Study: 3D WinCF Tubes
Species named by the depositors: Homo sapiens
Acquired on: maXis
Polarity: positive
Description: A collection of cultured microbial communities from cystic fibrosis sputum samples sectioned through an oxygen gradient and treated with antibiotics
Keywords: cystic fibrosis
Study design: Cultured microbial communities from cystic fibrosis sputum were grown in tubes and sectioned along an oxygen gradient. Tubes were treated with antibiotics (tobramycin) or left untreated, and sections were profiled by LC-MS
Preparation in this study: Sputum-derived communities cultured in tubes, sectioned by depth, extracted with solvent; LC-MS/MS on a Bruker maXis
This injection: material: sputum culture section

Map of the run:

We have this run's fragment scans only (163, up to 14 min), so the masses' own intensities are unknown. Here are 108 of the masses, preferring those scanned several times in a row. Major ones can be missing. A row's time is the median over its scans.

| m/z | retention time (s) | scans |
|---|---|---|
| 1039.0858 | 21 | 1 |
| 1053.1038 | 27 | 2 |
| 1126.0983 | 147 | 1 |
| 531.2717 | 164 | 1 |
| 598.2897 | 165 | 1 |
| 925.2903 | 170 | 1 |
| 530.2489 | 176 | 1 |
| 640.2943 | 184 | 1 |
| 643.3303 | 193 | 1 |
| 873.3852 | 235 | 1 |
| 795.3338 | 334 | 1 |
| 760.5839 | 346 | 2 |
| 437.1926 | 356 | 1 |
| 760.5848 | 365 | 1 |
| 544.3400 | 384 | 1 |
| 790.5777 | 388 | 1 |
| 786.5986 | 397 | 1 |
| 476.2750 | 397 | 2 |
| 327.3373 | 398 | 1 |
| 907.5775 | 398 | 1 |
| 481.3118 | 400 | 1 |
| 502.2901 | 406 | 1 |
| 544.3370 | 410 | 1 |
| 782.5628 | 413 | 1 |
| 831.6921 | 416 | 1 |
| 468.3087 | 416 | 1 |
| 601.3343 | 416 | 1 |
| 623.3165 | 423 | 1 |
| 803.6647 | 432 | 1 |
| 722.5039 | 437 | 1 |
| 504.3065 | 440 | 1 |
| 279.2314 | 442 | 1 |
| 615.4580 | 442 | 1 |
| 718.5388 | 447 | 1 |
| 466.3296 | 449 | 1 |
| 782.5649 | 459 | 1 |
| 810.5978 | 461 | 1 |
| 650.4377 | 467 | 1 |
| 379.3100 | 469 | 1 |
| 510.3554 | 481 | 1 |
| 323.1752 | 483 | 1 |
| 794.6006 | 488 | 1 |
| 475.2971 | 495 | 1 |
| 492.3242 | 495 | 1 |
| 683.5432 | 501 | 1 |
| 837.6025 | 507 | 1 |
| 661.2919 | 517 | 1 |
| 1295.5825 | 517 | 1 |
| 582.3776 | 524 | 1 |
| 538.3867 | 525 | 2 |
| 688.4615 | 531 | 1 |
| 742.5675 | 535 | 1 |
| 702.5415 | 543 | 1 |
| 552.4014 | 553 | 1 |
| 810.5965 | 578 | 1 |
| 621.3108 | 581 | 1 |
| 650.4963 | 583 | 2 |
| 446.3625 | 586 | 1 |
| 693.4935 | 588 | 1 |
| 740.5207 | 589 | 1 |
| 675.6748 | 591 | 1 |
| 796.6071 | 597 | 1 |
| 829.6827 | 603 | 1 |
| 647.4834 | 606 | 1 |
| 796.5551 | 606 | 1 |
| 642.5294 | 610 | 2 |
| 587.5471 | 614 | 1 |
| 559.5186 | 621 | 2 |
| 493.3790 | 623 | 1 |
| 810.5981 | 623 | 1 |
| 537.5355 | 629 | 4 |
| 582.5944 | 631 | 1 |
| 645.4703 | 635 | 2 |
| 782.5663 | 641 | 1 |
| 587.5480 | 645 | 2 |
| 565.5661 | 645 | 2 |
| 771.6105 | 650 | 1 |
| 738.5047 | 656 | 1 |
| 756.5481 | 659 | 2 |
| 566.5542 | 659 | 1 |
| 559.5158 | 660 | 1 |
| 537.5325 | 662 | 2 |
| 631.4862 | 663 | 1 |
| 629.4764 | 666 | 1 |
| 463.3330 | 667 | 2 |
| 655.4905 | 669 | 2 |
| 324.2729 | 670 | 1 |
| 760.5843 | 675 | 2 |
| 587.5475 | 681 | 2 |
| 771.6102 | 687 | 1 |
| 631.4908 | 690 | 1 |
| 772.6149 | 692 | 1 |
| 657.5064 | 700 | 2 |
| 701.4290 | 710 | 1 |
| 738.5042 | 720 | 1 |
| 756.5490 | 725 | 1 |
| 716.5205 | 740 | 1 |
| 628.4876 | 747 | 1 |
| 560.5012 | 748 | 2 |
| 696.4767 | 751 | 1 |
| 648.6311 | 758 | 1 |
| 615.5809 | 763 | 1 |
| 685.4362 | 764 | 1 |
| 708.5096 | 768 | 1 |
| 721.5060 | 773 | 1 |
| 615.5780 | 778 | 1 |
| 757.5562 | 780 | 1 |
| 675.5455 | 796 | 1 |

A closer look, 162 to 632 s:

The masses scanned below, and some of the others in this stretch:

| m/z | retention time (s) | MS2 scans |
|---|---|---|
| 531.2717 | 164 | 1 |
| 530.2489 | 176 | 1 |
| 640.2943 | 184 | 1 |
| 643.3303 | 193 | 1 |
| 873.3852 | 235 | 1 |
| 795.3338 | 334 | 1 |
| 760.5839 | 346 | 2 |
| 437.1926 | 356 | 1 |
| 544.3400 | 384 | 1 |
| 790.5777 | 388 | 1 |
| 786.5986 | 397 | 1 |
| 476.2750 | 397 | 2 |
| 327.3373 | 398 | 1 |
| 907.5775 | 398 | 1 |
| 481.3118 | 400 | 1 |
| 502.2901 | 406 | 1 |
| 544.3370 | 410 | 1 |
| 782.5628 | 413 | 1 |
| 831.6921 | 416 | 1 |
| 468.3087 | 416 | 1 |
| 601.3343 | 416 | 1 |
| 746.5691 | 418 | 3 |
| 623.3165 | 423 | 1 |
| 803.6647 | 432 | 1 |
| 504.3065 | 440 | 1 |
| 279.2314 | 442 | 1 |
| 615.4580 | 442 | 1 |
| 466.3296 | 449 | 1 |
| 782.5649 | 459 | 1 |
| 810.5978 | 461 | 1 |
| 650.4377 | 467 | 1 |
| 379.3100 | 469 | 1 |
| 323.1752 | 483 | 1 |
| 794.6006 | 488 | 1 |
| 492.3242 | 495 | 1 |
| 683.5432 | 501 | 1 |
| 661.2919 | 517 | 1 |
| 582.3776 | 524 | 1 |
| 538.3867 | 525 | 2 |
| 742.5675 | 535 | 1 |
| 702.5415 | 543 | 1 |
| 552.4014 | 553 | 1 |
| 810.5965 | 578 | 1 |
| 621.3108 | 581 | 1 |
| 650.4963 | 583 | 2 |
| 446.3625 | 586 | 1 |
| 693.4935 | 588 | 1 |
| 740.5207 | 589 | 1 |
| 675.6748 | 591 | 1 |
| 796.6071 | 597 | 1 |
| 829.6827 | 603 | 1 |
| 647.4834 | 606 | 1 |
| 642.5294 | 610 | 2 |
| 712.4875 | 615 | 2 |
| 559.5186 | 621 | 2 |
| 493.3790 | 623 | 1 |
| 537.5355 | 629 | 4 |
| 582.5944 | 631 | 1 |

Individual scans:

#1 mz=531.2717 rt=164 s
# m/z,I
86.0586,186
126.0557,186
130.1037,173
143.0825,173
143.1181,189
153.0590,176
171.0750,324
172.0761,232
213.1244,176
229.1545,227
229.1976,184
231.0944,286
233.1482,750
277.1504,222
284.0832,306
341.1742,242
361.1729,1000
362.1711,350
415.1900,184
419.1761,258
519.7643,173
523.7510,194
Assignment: Fragments with one fitting formula: 126.0557 C6H8NO2+, 86.0586 C4H8NO+. No formula scored well. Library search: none.

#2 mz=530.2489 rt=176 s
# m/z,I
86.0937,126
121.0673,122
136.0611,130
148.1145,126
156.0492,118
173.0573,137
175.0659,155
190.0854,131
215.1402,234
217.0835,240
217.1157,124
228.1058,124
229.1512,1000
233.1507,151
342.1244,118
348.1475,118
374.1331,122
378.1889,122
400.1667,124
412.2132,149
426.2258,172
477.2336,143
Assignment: Best ion formula, uncertain: C22H36N5O10+. The call may need more than this one scan.

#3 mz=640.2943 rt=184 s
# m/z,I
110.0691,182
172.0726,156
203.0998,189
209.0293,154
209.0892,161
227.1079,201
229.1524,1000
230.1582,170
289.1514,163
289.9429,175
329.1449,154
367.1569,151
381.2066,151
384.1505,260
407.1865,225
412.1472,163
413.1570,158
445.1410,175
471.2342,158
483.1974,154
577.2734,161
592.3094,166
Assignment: No formula scored well. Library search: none.

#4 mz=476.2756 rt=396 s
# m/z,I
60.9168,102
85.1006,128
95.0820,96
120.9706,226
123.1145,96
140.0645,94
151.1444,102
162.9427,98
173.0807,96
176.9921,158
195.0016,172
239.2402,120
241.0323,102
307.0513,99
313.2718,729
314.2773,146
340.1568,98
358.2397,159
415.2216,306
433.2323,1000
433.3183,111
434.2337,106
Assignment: Fragments: 433.2323 C19H39NaO7P+, 313.2718 C19H37O3+. Probably LPE 16:0, C21H44NO7P, as [M+Na]+.

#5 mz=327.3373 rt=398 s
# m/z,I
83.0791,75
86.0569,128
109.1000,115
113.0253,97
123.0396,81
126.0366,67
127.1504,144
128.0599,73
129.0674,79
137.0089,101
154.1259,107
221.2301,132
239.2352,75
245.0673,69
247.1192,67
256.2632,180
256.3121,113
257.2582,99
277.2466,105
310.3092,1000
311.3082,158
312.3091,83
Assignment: Mass differences fit NH3 to 310.3092. Assigned product ions: 310.3092 C20H40NO+, 256.2632 C16H34NO+. Ion C20H43N2O+, likely [M+H]+ of C20H42N2O; structure open.
Structure candidates for C20H42N2O [M+H]+, most likely first:
  13% N-(2-aminoethyl)octadecanamide, CCCCCCCCCCCCCCCCCC(=O)NCCN
  12% palmitoylputrescine, CCCCCCCCCCCCCCCC(=O)NCCCCN
  4% 4-amino-N-hexadecylbutanamide, CCCCCCCCCCCCCCCCNC(=O)CCCN
  71% other

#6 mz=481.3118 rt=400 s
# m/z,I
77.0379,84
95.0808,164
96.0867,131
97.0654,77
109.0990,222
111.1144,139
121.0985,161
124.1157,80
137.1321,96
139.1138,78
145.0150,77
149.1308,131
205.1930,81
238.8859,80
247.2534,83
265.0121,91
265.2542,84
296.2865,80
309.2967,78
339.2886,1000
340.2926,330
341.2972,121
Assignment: Fragments with one fitting formula: 137.1321 C10H17+, 97.0654 C6H9O+. No formula scored well. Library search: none.

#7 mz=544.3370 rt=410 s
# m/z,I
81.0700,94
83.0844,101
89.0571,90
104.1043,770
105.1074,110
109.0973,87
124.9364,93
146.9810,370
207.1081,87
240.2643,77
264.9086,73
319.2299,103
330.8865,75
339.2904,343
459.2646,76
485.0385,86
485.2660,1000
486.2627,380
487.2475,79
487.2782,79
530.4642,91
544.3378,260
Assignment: Peaks explained: 485.2660 C23H43NaO7P+, 146.9810 C2H5NaO4P+, 83.0844 C6H11+. Ion C26H52NNaO7P+, likely [M+Na]+ of C26H52NO7P; structure open. Likely class: Glycerophospholipids.

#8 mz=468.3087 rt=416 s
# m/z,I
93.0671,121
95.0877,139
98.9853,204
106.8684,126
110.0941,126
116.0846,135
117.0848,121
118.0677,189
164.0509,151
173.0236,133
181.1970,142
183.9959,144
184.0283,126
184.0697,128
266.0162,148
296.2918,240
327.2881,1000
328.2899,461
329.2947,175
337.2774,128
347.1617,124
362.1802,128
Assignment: Mass differences fit C2H8NO4P to 327.2881. Fragments: 327.2881 C20H39O3+, 296.2918 C19H38NO+. Best ion formula, uncertain: C22H47NO7P+.

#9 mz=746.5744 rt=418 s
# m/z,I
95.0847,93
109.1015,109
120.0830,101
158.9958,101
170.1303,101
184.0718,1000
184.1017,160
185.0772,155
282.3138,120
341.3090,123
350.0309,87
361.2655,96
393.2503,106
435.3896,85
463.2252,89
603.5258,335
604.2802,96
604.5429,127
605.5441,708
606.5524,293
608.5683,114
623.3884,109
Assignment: Assigned product ions: 606.5524 C35H77NO4P+, 604.5429 C35H75NO4P+, 282.3138 C19H40N+, 109.1015 C8H13+, 95.0847 C7H11+. Best ion formula, uncertain: C41H81NO8P+.

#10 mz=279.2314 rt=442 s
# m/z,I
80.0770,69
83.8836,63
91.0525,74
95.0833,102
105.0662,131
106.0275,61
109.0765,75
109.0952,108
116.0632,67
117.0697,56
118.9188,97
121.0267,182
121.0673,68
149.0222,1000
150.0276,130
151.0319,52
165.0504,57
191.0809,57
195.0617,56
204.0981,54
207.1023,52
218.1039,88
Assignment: No formula scored well. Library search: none.

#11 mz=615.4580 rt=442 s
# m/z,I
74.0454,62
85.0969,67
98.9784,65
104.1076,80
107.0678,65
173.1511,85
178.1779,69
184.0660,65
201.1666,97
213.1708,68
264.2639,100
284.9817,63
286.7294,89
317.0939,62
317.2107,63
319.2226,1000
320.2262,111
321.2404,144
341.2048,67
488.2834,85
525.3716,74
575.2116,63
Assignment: The ion is C36H64NaO6+. A better scan would help confirm this.

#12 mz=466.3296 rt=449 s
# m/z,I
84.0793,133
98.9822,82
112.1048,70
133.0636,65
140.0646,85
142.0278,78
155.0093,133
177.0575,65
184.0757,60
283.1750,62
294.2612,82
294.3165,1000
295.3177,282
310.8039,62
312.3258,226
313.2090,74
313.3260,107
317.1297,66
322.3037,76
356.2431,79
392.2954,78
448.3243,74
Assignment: Fragments: 312.3258 C20H42NO+, 294.3165 C20H40N+, 155.0093 C3H8O5P+, 133.0636 C9H9O+, 84.0793 C5H10N+. Tentatively the lipid LPE O-18:1 (C23H48NO6P, [M+H]+).

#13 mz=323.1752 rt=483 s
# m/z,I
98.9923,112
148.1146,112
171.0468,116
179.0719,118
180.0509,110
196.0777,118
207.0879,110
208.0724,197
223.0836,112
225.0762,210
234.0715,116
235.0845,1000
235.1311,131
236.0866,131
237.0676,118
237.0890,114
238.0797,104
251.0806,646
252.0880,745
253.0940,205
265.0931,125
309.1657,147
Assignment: Assigned product ions: 251.0806 C15H11N2O2+, 237.0890 C16H13O2+, 235.0845 C15H11N2O+. Ion C20H23N2O2+, likely [M+H]+ of C20H22N2O2; structure open.
Structure candidates for C20H22N2O2 [M+H]+, most likely first:
  45% 1-(methylamino)-4-(pentylamino)anthracene-9,10-dione, CCCCCNc1ccc(NC)c2c1C(=O)c1ccccc1C2=O
  6% 1,4-bis(propylamino)anthracene-9,10-dione, CCCNc1ccc(NCCC)c2c1C(=O)c1ccccc1C2=O
  49% other

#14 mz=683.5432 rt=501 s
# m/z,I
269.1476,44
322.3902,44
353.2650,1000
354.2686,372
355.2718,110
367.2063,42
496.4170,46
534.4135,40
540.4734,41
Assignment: Best ion formula, uncertain: C38H76NaO8+. A better scan would help confirm this.

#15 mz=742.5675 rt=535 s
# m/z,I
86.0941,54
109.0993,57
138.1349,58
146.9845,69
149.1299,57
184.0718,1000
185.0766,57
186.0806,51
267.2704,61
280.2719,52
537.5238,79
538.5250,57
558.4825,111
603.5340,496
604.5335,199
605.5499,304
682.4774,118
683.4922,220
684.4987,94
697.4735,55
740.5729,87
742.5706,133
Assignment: Mass differences fit C3H9N to 683.4922. Tentatively the lipid PC O-34:3 (C42H80NO7P, [M+H]+). A better scan would help confirm this.

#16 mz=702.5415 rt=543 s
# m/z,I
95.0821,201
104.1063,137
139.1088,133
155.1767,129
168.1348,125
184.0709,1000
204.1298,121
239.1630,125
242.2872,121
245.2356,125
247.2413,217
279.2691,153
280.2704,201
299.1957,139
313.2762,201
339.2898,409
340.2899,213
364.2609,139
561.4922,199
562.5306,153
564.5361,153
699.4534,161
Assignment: Assigned product ions: 339.2898 C21H39O3+, 247.2413 C18H31+. Best ion formula, uncertain: C39H77NO7P+. Likely class: Glycerophospholipids.

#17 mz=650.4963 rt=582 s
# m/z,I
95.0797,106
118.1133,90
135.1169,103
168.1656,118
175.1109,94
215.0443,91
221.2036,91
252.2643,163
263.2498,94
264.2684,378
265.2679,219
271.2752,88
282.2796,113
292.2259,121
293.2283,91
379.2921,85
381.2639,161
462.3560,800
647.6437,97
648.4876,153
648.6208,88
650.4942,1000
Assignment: Best ion formula, uncertain: C36H69NNaO7+. This ion alone may not settle the call.

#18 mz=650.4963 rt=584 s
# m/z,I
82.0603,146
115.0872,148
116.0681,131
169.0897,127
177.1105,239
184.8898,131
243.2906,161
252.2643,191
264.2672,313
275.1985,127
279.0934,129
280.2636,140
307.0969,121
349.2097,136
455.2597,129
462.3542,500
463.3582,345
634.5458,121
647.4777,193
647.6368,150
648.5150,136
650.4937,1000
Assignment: Best ion formula, uncertain: C36H69NNaO7+. This ion alone may not settle the call.

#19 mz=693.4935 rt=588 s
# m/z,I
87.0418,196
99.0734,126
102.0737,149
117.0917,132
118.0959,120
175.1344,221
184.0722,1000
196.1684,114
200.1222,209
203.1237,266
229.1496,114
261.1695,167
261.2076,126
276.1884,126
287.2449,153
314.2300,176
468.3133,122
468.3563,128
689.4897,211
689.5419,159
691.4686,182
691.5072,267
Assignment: Fragments with one fitting formula: 118.0959 C4H12N3O+, 117.0917 C6H13O2+. No formula scored well. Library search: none.

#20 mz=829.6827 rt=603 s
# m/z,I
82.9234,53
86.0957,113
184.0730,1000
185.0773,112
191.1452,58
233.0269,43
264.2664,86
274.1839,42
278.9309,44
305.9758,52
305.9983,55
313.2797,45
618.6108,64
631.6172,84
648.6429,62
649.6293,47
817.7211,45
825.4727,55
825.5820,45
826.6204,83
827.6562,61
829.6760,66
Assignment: Ion C47H94N2O7P+, likely [M+NH4]+ of C47H90NO7P; structure open. A better scan would help confirm this.

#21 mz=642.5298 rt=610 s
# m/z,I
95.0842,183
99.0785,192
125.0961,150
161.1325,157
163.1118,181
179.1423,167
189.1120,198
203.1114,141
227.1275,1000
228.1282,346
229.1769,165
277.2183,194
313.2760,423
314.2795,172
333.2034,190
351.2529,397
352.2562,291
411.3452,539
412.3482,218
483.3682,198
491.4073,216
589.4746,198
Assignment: Peaks explained: 411.3452 C25H47O4+, 351.2529 C21H35O4+, 227.1275 C12H19O4+, 189.1120 C9H17O4+. Best ion formula, uncertain: C37H72NO7+.

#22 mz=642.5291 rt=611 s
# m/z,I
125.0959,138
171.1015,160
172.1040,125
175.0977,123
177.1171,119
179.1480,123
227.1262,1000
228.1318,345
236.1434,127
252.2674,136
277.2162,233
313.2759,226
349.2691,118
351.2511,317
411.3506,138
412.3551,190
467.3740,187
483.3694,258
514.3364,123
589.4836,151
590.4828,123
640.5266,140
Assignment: Fragment formulas: 483.3694 C28H51O6+, 351.2511 C21H35O4+, 277.2162 C18H29O2+, 227.1262 C12H19O4+. Best ion formula, uncertain: C37H72NO7+.

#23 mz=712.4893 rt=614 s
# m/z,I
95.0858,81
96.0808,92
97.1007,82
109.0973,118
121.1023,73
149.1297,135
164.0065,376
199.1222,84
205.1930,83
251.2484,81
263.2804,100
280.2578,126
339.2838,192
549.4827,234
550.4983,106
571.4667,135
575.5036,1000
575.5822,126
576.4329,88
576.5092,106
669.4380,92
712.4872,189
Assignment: Mass differences fit C2H8NO4P to 571.4667. Assigned product ions: 575.5036 C37H67O4+, 549.4827 C35H65O4+, 205.1930 C15H25+, 96.0808 C6H10N+. Probably PE 34:4, C39H70NO8P, as [M+H]+.

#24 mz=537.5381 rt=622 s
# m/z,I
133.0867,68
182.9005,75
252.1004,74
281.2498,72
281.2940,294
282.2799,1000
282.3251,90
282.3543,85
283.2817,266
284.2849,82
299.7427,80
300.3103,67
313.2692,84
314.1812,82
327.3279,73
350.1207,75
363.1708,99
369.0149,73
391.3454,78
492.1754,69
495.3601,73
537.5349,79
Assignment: Tentatively N-[2-(hexadecanoylamino)ethyl]hexadecanamide, CCCCCCCCCCCCCCCC(=O)NCCNC(=O)CCCCCCCCCCCCCCC or a related isomer (C34H68N2O2, [M+H]+). A better scan would help confirm this.
Structure candidates for C34H68N2O2 [M+H]+, most likely first:
  32% N-[2-(hexadecanoylamino)ethyl]hexadecanamide, CCCCCCCCCCCCCCCC(=O)NCCNC(=O)CCCCCCCCCCCCCCC
  68% other

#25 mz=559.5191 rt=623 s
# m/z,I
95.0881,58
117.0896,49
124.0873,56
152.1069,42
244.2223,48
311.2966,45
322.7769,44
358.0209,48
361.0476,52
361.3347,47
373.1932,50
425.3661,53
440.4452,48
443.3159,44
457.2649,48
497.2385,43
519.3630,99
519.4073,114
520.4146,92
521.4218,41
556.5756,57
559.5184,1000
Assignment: Best ion formula, uncertain: C34H68N2NaO2+. This ion alone may not settle the call.

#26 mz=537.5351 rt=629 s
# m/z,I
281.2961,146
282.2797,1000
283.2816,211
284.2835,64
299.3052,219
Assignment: Assigned product ions: 299.3052 C18H39N2O+, 282.2797 C18H36NO+, 281.2961 C18H37N2+. Tentatively N-[2-(hexadecanoylamino)ethyl]hexadecanamide, CCCCCCCCCCCCCCCC(=O)NCCNC(=O)CCCCCCCCCCCCCCC or a related isomer (C34H68N2O2, [M+H]+). Likely class: Fatty Acyls.

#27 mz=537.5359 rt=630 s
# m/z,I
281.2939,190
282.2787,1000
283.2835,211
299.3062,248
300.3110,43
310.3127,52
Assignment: Tentatively N-[2-(hexadecanoylamino)ethyl]hexadecanamide, CCCCCCCCCCCCCCCC(=O)NCCNC(=O)CCCCCCCCCCCCCCC or a related isomer (C34H68N2O2, [M+H]+).

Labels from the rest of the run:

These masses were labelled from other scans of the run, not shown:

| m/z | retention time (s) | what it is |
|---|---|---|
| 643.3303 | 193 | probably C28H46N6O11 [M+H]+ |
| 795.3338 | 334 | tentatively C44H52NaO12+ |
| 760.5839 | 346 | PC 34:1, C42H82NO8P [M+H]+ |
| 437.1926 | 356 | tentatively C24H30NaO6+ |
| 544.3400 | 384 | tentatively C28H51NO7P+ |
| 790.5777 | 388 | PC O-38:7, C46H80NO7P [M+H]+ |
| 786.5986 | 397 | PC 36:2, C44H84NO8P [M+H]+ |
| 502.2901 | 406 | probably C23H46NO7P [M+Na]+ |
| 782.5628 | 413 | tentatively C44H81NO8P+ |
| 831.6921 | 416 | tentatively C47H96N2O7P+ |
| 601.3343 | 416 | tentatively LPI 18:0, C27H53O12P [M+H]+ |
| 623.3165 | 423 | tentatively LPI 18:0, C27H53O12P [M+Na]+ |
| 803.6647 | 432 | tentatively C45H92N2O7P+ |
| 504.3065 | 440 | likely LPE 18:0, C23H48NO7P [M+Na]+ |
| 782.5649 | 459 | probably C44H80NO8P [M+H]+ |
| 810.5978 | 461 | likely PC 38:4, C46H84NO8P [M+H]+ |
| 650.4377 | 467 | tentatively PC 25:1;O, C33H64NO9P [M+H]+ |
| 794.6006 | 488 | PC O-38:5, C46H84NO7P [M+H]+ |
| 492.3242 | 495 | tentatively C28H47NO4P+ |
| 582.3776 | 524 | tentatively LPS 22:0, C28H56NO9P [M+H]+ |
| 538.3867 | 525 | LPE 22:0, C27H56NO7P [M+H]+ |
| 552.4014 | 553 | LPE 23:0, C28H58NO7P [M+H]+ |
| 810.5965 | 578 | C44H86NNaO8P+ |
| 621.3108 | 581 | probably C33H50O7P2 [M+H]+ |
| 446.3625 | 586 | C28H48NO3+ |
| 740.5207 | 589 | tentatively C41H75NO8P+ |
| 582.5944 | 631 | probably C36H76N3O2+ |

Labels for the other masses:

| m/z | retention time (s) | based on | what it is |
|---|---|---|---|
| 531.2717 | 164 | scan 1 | not assigned |
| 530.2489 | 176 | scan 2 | tentatively C22H36N5O10+ |
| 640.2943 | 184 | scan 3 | not assigned |
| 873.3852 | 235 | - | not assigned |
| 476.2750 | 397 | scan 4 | likely LPE 16:0, C21H44NO7P [M+Na]+ |
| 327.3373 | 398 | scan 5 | probably C20H42N2O [M+H]+ |
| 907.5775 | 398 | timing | probably [2M+H]+ of the molecule that gives 476.2750 (likely LPE 16:0) |
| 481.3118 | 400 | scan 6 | not assigned |
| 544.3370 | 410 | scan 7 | probably C26H52NO7P [M+Na]+ |
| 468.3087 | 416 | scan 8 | tentatively C22H47NO7P+ |
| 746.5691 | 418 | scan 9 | tentatively C41H81NO8P+ |
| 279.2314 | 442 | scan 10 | not assigned |
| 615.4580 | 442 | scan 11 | probably C36H64NaO6+ |
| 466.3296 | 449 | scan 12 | tentatively LPE O-18:1, C23H48NO6P [M+H]+ |
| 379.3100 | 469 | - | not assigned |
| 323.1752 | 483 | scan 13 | probably C20H22N2O2 [M+H]+ |
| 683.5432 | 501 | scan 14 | tentatively C38H76NaO8+ |
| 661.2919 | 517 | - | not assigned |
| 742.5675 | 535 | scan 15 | tentatively PC O-34:3, C42H80NO7P [M+H]+ |
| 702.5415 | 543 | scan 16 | tentatively C39H77NO7P+ |
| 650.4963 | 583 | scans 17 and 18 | tentatively C36H69NNaO7+ |
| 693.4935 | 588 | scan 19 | not assigned |
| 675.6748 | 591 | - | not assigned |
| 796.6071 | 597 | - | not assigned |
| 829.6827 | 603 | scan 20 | probably C47H90NO7P [M+NH4]+ |
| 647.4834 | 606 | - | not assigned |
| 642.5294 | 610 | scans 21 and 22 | tentatively C37H72NO7+ |
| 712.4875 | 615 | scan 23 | likely PE 34:4, C39H70NO8P [M+H]+ |
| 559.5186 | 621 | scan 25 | tentatively C34H68N2NaO2+ |
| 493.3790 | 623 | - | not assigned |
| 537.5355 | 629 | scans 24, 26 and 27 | tentatively N-[2-(hexadecanoylamino)ethyl]hexadecanamide or an isomer, C34H68N2O2 [M+H]+, usually a lab contaminant |

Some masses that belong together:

- At 397 s, 2 masses probably come from one molecule, likely LPE 16:0 (C21H44NO7P): 476.2750 [M+Na]+ and 907.5775 [2M+H]+.